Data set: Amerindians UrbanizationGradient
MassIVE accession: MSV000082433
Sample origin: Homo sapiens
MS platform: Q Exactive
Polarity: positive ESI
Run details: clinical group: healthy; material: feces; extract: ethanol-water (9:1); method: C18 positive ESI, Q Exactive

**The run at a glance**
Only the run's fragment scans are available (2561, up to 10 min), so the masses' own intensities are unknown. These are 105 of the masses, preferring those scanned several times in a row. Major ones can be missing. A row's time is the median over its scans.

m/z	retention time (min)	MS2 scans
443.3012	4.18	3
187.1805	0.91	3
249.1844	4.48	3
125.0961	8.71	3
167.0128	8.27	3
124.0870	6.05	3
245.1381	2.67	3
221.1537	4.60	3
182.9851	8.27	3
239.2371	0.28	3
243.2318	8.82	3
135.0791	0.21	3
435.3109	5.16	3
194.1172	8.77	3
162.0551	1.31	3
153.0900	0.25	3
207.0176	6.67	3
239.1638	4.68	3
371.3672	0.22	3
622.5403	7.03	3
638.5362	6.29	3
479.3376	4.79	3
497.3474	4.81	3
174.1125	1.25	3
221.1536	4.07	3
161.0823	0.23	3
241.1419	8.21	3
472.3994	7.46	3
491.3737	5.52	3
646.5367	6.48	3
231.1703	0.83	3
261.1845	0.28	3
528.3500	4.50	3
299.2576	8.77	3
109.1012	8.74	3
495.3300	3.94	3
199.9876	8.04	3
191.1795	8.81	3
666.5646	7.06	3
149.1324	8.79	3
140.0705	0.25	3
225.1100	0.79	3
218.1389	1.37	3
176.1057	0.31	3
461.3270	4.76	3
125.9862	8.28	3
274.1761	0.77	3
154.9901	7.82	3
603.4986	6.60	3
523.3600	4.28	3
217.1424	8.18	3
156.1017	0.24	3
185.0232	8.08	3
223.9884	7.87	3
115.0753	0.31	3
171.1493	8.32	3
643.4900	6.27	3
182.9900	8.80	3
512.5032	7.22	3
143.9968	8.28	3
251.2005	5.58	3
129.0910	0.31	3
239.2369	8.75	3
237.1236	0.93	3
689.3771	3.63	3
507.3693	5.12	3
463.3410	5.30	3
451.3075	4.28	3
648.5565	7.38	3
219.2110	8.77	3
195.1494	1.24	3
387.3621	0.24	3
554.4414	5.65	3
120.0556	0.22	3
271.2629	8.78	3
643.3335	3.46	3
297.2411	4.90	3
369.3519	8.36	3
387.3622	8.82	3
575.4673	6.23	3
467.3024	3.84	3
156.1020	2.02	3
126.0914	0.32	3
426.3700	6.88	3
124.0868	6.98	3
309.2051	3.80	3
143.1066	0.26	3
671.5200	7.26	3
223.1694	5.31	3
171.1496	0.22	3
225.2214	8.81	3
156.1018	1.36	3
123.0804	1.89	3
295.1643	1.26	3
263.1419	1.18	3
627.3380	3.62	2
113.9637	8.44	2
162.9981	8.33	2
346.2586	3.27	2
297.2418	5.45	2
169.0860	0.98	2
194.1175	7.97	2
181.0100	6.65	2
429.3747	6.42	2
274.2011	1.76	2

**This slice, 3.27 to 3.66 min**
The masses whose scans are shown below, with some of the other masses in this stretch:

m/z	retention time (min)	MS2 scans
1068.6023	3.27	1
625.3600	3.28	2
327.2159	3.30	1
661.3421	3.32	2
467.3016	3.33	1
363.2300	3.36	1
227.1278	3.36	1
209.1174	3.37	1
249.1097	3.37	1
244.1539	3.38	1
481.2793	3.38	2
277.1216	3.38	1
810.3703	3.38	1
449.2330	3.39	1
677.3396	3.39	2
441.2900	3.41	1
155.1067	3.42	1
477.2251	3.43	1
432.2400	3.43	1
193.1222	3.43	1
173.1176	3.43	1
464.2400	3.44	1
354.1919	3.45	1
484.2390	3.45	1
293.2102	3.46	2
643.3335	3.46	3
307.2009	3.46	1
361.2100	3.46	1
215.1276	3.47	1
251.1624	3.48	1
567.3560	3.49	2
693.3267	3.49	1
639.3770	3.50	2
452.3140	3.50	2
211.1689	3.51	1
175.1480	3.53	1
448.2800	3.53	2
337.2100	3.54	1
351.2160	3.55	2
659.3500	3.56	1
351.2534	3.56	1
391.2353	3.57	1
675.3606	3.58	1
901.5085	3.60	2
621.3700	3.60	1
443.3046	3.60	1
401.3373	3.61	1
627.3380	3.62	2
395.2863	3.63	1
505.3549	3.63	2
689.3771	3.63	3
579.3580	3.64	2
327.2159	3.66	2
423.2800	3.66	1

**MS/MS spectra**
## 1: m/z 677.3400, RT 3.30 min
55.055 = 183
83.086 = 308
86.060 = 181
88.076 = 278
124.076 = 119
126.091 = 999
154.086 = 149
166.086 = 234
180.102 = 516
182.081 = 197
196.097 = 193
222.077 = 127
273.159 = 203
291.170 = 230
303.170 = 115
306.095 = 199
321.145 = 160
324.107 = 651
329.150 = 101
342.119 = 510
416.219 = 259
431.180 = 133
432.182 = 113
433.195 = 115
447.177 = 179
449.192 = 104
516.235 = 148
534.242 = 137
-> Low-mass fragments fit 88.076 C4H10NO+, 86.060 C4H8NO+, 83.086 C6H11+, 55.055 C4H7+.

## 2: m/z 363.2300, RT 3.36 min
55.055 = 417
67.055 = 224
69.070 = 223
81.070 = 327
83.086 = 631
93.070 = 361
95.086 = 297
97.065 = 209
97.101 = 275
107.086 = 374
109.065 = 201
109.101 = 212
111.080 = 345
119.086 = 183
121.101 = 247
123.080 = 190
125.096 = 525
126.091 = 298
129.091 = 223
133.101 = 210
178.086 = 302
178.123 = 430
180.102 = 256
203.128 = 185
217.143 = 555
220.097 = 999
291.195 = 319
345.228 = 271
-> Low-mass fragments fit 119.086 C9H11+, 109.101 C8H13+, 107.086 C8H11+, 97.101 C7H13+, 95.086 C7H11+, 93.070 C7H9+, 83.086 C6H11+, 81.070 C6H9+, 69.070 C5H9+, 67.055 C5H7+, 55.055 C4H7+.

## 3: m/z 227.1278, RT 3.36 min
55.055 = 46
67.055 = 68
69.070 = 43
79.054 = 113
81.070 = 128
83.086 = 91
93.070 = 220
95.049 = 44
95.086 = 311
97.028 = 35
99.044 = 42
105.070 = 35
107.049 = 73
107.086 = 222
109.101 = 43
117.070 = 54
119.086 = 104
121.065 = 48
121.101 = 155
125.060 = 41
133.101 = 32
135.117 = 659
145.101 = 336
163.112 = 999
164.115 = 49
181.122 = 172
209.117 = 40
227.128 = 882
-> Composition C12H19O4+; not identified further.
Peak formulas, by exact mass: 55.055 C4H7+; 67.055 C5H7+; 69.070 C5H9+; 79.054 C6H7+; 81.070 C6H9+; 83.086 C6H11+; 93.070 C7H9+; 95.049 C6H7O+; 95.086 C7H11+; 99.044 C5H7O2+; 107.049 C7H7O+; 107.086 C8H11+; 109.101 C8H13+; 117.070 C9H9+; 119.086 C9H11+; 121.065 C8H9O+; 125.060 C7H9O2+; 145.101 C11H13+; 163.112 C11H15O+ (loss of CH2O2 + H2O); 181.122 C11H17O2+ (loss of CH2O2); 209.117 C12H17O3+ (loss of H2O); 227.128 C12H19O4+ precursor

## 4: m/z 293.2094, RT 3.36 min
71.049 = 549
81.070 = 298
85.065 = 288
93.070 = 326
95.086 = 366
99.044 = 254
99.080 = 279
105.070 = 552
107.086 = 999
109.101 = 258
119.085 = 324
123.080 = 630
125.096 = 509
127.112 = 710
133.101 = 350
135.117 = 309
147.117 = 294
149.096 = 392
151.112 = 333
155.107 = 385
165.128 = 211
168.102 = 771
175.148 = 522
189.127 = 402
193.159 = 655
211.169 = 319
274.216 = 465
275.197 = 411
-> Composition C18H29O3+; not identified further.
Peak formulas, by exact mass: 71.049 C4H7O+; 81.070 C6H9+; 85.065 C5H9O+; 93.070 C7H9+; 95.086 C7H11+; 99.044 C5H7O2+; 99.080 C6H11O+; 105.070 C8H9+; 107.086 C8H11+; 109.101 C8H13+; 119.085 C9H11+; 123.080 C8H11O+; 125.096 C8H13O+; 127.112 C8H15O+; 147.117 C11H15+; 149.096 C10H13O+; 151.112 C10H15O+; 155.107 C9H15O2+; 165.128 C11H17O+; 175.148 C13H19+; 189.127 C13H17O+; 193.159 C13H21O+; 211.169 C13H23O2+ (loss of C5H6O)

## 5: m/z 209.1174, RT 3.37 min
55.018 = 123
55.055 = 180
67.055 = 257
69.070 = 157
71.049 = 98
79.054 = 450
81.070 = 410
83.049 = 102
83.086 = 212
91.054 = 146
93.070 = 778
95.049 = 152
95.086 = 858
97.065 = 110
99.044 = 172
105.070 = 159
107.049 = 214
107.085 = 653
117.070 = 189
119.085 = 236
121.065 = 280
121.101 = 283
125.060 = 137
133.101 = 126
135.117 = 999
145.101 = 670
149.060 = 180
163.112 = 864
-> Composition C12H17O3+; not identified further.
Peak formulas, by exact mass: 55.018 C3H3O+; 55.055 C4H7+; 67.055 C5H7+; 69.070 C5H9+; 71.049 C4H7O+; 79.054 C6H7+; 81.070 C6H9+; 83.049 C5H7O+; 83.086 C6H11+; 91.054 C7H7+; 93.070 C7H9+; 95.049 C6H7O+; 95.086 C7H11+; 97.065 C6H9O+; 99.044 C5H7O2+; 105.070 C8H9+; 107.049 C7H7O+; 107.085 C8H11+; 117.070 C9H9+ (loss of C3H8O3); 119.085 C9H11+ (loss of C3H6O3); 121.065 C8H9O+ (loss of C4H8O2); 125.060 C7H9O2+ (loss of C5H8O); 145.101 C11H13+ (loss of CH2O2 + H2O); 149.060 C9H9O2+ (loss of C3H8O); 163.112 C11H15O+ (loss of CH2O2)

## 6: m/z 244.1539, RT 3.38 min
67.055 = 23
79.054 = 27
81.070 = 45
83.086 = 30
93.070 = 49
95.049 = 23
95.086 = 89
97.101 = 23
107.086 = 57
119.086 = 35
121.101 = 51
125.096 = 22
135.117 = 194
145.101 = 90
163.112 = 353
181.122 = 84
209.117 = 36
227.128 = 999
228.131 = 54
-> Composition C12H22NO4+; not identified further.
Peak formulas, by exact mass: 81.070 C6H9+; 93.070 C7H9+; 95.086 C7H11+; 107.086 C8H11+; 145.101 C11H13+; 163.112 C11H15O+; 181.122 C11H17O2+ (loss of CH5NO2); 227.128 C12H19O4+ (loss of NH3)

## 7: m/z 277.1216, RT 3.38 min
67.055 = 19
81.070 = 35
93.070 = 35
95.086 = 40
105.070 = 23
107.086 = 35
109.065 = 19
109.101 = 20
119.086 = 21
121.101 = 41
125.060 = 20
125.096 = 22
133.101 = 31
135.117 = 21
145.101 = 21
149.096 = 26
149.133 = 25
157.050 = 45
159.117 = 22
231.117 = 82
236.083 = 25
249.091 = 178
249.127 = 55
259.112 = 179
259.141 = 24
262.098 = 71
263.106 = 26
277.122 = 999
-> Composition C19H17O2+; not identified further.
Peak formulas, by exact mass: 67.055 C5H7+; 81.070 C6H9+; 93.070 C7H9+; 95.086 C7H11+; 105.070 C8H9+; 107.086 C8H11+; 109.065 C7H9O+; 119.086 C9H11+; 125.060 C7H9O2+; 145.101 C11H13+; 231.117 C18H15+ (loss of CH2O2); 236.083 C16H12O2+•; 249.091 C17H13O2+ (loss of C2H4); 249.127 C18H17O+ (loss of CO); 259.112 C19H15O+ (loss of H2O); 262.098 C18H14O2+•; 263.106 C18H15O2+ (loss of CH2); 277.122 C19H17O2+ precursor

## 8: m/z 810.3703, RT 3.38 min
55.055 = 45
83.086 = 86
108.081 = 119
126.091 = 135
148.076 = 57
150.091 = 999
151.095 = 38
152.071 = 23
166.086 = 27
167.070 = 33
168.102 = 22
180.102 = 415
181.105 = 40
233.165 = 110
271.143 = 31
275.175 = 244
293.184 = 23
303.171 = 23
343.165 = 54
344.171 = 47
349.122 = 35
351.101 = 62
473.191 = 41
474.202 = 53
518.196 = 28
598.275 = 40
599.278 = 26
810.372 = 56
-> Low-mass fragments fit 108.081 C7H10N+, 83.086 C6H11+.

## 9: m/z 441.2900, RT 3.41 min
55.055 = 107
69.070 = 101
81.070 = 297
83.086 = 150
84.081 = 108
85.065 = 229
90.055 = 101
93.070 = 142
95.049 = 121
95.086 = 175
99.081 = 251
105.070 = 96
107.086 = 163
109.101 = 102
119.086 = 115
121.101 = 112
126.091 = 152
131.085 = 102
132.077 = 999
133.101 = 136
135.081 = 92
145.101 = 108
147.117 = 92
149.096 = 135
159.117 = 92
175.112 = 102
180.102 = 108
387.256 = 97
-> Low-mass fragments fit 159.117 C12H15+, 147.117 C11H15+, 145.101 C11H13+, 131.085 C10H11+, 119.086 C9H11+, 109.101 C8H13+, 107.086 C8H11+, 105.070 C8H9+, 95.086 C7H11+, 93.070 C7H9+, 90.055 C3H8NO2+, 84.081 C5H10N+, 83.086 C6H11+, 81.070 C6H9+, 69.070 C5H9+, 55.055 C4H7+.

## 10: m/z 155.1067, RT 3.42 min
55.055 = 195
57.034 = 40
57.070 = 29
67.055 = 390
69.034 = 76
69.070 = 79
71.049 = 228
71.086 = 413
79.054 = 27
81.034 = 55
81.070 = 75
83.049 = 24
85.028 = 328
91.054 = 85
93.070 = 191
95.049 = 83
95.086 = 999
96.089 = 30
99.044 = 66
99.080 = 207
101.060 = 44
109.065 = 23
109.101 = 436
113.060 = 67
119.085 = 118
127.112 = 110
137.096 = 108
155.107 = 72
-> Composition C9H15O2+; not identified further.
Peak formulas, by exact mass: 55.055 C4H7+; 57.034 C3H5O+ (loss of C6H10O); 67.055 C5H7+ (loss of C4H8O2); 69.034 C4H5O+ (loss of C5H10O); 69.070 C5H9+ (loss of C4H6O2); 71.049 C4H7O+ (loss of C5H8O); 71.086 C5H11+ (loss of C4H4O2); 81.034 C5H5O+ (loss of C4H10O); 81.070 C6H9+ (loss of C3H6O2); 85.028 C4H5O2+ (loss of C5H10); 91.054 C7H7+; 93.070 C7H9+ (loss of C2H6O2); 95.049 C6H7O+ (loss of C3H8O); 95.086 C7H11+ (loss of C2H4O2); 99.044 C5H7O2+ (loss of C4H8); 99.080 C6H11O+ (loss of C3H4O); 101.060 C5H9O2+ (loss of C4H6); 109.101 C8H13+ (loss of CH2O2); 113.060 C6H9O2+ (loss of C3H6); 119.085 C9H11+ (loss of 2 H2O); 127.112 C8H15O+ (loss of CO); 137.096 C9H13O+ (loss of H2O); 155.107 C9H15O2+ precursor

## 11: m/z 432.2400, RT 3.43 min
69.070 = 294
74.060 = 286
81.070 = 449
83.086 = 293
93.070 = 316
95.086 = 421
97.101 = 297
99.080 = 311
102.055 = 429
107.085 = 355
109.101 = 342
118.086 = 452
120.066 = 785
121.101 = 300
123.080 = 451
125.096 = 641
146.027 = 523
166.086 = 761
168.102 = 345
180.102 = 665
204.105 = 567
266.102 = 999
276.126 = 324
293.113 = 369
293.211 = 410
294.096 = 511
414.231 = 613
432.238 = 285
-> Tentative formulas, best first: C21H38NO6S+, score 0.37. Losses from the precursor: H2O to 414.231. Low-mass fragments fit 120.066 C4H10NO3+, 118.086 C5H12NO2+, 109.101 C8H13+, 107.085 C8H11+, 102.055 C4H8NO2+, 97.101 C7H13+, 95.086 C7H11+, 93.070 C7H9+, 83.086 C6H11+, 81.070 C6H9+, 74.060 C3H8NO+, 69.070 C5H9+.

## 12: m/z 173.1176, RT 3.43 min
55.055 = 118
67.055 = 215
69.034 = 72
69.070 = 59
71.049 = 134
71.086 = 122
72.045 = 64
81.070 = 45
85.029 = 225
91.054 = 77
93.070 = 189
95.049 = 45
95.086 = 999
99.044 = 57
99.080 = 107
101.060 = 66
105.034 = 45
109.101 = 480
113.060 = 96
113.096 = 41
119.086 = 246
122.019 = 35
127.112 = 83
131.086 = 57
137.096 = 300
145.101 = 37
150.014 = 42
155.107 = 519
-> Likely formula C9H16O3 ([M+H]+, ion C9H17O3+).
Peak formulas, by exact mass: 55.055 C4H7+; 67.055 C5H7+; 69.034 C4H5O+; 69.070 C5H9+; 71.049 C4H7O+; 71.086 C5H11+; 81.070 C6H9+ (loss of C3H8O3); 85.029 C4H5O2+ (loss of C5H12O); 91.054 C7H7+; 93.070 C7H9+; 95.049 C6H7O+; 95.086 C7H11+ (loss of C2H6O3); 99.044 C5H7O2+ (loss of C4H10O); 99.080 C6H11O+ (loss of C3H6O2); 101.060 C5H9O2+ (loss of C4H8O); 109.101 C8H13+ (loss of CH2O2 + H2O); 113.060 C6H9O2+ (loss of C3H8O); 113.096 C7H13O+ (loss of C2H4O2); 119.086 C9H11+ (loss of 3 H2O); 127.112 C8H15O+ (loss of CH2O2); 137.096 C9H13O+ (loss of 2 H2O); 155.107 C9H15O2+ (loss of H2O)

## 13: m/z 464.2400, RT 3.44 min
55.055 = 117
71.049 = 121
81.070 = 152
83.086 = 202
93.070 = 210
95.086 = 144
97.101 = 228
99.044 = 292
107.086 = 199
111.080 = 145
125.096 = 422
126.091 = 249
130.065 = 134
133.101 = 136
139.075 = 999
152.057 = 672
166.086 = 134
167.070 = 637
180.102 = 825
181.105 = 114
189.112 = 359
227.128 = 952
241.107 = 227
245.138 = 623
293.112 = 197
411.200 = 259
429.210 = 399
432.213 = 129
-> Losses from the precursor: CH4O to 432.213. Low-mass fragments fit 130.065 C9H8N+, 107.086 C8H11+, 97.101 C7H13+, 95.086 C7H11+, 93.070 C7H9+, 83.086 C6H11+, 81.070 C6H9+, 55.055 C4H7+.

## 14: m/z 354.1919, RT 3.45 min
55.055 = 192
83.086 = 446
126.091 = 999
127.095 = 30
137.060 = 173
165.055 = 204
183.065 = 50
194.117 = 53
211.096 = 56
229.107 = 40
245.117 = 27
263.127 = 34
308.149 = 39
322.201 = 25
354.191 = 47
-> Best ion formula, uncertain: C18H28NO6+.
Peak formulas, by exact mass: 55.055 C4H7+; 83.086 C6H11+; 126.091 C7H12NO+; 137.060 C8H9O2+; 165.055 C9H9O3+; 183.065 C9H11O4+; 194.117 C11H16NO2+; 211.096 C11H15O4+; 229.107 C11H17O5+; 354.191 C18H28NO6+ precursor

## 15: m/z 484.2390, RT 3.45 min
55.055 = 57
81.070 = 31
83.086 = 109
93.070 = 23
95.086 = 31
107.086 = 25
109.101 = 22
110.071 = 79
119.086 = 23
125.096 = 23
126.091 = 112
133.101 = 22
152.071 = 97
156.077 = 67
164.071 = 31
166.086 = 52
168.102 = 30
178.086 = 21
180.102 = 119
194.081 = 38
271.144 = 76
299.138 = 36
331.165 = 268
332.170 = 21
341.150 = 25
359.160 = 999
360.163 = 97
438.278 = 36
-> Low-mass fragments fit 83.086 C6H11+, 55.055 C4H7+.

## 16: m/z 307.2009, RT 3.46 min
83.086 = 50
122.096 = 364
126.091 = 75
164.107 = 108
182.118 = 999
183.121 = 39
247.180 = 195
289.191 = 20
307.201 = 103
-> Best ion formula, uncertain: C17H27N2O3+.
Peak formulas, by exact mass: 83.086 C6H11+; 122.096 C8H12N+; 126.091 C7H12NO+; 164.107 C10H14NO+; 182.118 C10H16NO2+; 247.180 C15H23N2O+ (loss of C2H4O2); 307.201 C17H27N2O3+ precursor

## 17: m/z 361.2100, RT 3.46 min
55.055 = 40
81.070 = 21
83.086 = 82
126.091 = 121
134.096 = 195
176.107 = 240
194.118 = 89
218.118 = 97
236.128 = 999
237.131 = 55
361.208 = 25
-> Low-mass fragments fit 134.096 C9H12N+, 83.086 C6H11+.

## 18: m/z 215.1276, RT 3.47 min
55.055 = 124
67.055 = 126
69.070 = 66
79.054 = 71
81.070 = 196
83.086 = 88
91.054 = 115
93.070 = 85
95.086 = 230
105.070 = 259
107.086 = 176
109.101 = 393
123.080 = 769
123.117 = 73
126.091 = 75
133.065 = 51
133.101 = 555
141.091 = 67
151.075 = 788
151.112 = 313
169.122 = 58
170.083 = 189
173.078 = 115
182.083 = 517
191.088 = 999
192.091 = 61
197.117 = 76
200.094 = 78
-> Likely formula C11H18O4 ([M+H]+, ion C11H19O4+).
Peak formulas, by exact mass: 55.055 C4H7+; 67.055 C5H7+; 69.070 C5H9+; 79.054 C6H7+; 81.070 C6H9+; 83.086 C6H11+; 91.054 C7H7+; 93.070 C7H9+; 95.086 C7H11+; 105.070 C8H9+; 107.086 C8H11+; 109.101 C8H13+; 123.080 C8H11O+ (loss of C3H8O3); 123.117 C9H15+ (loss of C2H4O4); 133.065 C9H9O+; 141.091 C8H13O2+ (loss of C3H6O2); 151.075 C9H11O2+; 151.112 C10H15O+ (loss of CH2O2 + H2O); 169.122 C10H17O2+ (loss of CH2O2); 197.117 C11H17O3+ (loss of H2O)

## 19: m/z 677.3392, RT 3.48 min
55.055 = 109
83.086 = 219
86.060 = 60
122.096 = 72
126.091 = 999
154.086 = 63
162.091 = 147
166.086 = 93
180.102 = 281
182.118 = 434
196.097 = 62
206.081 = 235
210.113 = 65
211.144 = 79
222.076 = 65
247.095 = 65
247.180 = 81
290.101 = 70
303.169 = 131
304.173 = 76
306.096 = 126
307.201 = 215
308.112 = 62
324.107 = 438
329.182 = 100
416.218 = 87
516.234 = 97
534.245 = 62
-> Low-mass fragments fit 122.096 C8H12N+, 86.060 C4H8NO+, 83.086 C6H11+, 55.055 C4H7+.

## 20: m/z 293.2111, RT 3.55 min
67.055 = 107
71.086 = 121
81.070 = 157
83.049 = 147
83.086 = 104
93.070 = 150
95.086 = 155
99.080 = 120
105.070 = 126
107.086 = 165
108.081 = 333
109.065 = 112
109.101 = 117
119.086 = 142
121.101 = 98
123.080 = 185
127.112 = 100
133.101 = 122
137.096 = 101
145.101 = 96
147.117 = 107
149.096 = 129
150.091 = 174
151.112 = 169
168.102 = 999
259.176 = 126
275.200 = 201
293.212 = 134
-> Composition C18H29O3+; not identified further.
Peak formulas, by exact mass: 67.055 C5H7+; 71.086 C5H11+; 81.070 C6H9+; 83.049 C5H7O+; 83.086 C6H11+; 93.070 C7H9+; 95.086 C7H11+; 99.080 C6H11O+; 105.070 C8H9+; 107.086 C8H11+; 109.065 C7H9O+; 109.101 C8H13+; 119.086 C9H11+; 123.080 C8H11O+; 127.112 C8H15O+; 137.096 C9H13O+; 145.101 C11H13+; 147.117 C11H15+; 149.096 C10H13O+; 151.112 C10H15O+; 275.200 C18H27O2+ (loss of H2O); 293.212 C18H29O3+ precursor

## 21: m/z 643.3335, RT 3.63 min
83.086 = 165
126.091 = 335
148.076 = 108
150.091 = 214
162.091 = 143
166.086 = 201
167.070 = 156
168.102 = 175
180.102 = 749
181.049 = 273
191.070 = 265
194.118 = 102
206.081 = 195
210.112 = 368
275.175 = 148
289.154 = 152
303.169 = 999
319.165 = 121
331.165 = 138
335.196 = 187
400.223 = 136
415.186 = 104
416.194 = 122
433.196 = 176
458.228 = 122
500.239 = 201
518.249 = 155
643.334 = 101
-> Likely formula C33H46N4O9 ([M+H]+, ion C33H47N4O9+). A better scan would help confirm this.
Peak formulas, by exact mass: 83.086 C6H11+; 126.091 C7H12NO+; 148.076 C9H10NO+; 150.091 C9H12NO+; 162.091 C10H12NO+; 166.086 C9H12NO2+; 167.070 C9H11O3+; 168.102 C9H14NO2+; 180.102 C10H14NO2+; 181.049 C9H9O4+; 191.070 C11H11O3+; 194.118 C11H16NO2+; 206.081 C11H12NO3+; 210.112 C11H16NO3+; 275.175 C16H23N2O2+; 289.154 C16H21N2O3+; 303.169 C17H23N2O3+; 319.165 C17H23N2O4+; 331.165 C18H23N2O4+; 335.196 C18H27N2O4+; 400.223 C22H30N3O4+; 415.186 C22H27N2O6+; 416.194 C19H30NO9+; 433.196 C22H29N2O7+; 458.228 C24H32N3O6+; 500.239 C26H34N3O7+; 518.249 C26H36N3O8+; 643.334 C33H47N4O9+ precursor

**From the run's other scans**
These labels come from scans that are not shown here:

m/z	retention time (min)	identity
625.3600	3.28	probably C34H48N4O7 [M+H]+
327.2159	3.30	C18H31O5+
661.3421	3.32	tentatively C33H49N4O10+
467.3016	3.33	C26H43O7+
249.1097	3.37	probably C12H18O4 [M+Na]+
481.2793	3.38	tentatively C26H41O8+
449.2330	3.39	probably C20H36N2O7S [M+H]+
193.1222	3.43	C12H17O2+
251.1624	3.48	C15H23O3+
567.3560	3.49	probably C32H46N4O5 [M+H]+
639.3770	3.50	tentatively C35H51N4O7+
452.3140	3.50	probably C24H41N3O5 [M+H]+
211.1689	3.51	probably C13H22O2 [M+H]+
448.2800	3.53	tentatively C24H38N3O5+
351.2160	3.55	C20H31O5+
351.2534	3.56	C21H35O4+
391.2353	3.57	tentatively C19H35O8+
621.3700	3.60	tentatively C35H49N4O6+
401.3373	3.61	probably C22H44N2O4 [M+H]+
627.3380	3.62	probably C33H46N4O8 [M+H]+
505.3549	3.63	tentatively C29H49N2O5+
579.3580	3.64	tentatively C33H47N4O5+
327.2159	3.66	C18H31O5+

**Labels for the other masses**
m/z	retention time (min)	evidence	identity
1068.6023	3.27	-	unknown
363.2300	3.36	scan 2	unknown
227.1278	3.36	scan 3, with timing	probably [M+H]+ of the molecule that gives 249.1097 (C12H18O4)
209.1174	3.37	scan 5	C12H17O3+
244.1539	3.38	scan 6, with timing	probably [M+NH4]+ of the molecule that gives 249.1097 (C12H18O4)
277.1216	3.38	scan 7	C19H17O2+
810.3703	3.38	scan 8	unknown
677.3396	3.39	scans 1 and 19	unknown
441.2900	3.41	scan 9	unknown
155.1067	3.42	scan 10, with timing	probably [M+H-H2O]+ of the molecule that gives 173.1176 (C9H16O3)
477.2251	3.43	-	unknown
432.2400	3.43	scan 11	unknown
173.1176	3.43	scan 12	probably C9H16O3 [M+H]+
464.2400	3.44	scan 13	unknown
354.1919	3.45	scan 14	tentatively C18H28NO6+
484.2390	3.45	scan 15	unknown
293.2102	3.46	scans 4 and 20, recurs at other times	C18H29O3+ (perhaps background, or a peak's tail)
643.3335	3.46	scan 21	probably C33H46N4O9 [M+H]+
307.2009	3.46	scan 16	tentatively C17H27N2O3+
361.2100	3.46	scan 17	unknown
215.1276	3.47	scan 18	probably C11H18O4 [M+H]+
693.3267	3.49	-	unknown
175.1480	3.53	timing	probably [M+H-2H2O]+ of the molecule that gives 211.1689 (C13H22O2)
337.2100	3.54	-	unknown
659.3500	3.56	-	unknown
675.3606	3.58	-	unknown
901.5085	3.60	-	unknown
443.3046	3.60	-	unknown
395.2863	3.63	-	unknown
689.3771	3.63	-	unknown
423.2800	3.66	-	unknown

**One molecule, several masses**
- At 3.37 min, 3 masses probably come from one molecule, C12H18O4: 249.1097 [M+Na]+, 227.1278 [M+H]+ and 244.1539 [M+NH4]+.
- At 3.43 min, 2 masses probably come from one molecule, C9H16O3: 173.1176 [M+H]+ and 155.1067 [M+H-H2O]+.
- At 3.51 min, 2 masses probably come from one molecule, C13H22O2: 211.1689 [M+H]+ and 175.1480 [M+H-2H2O]+.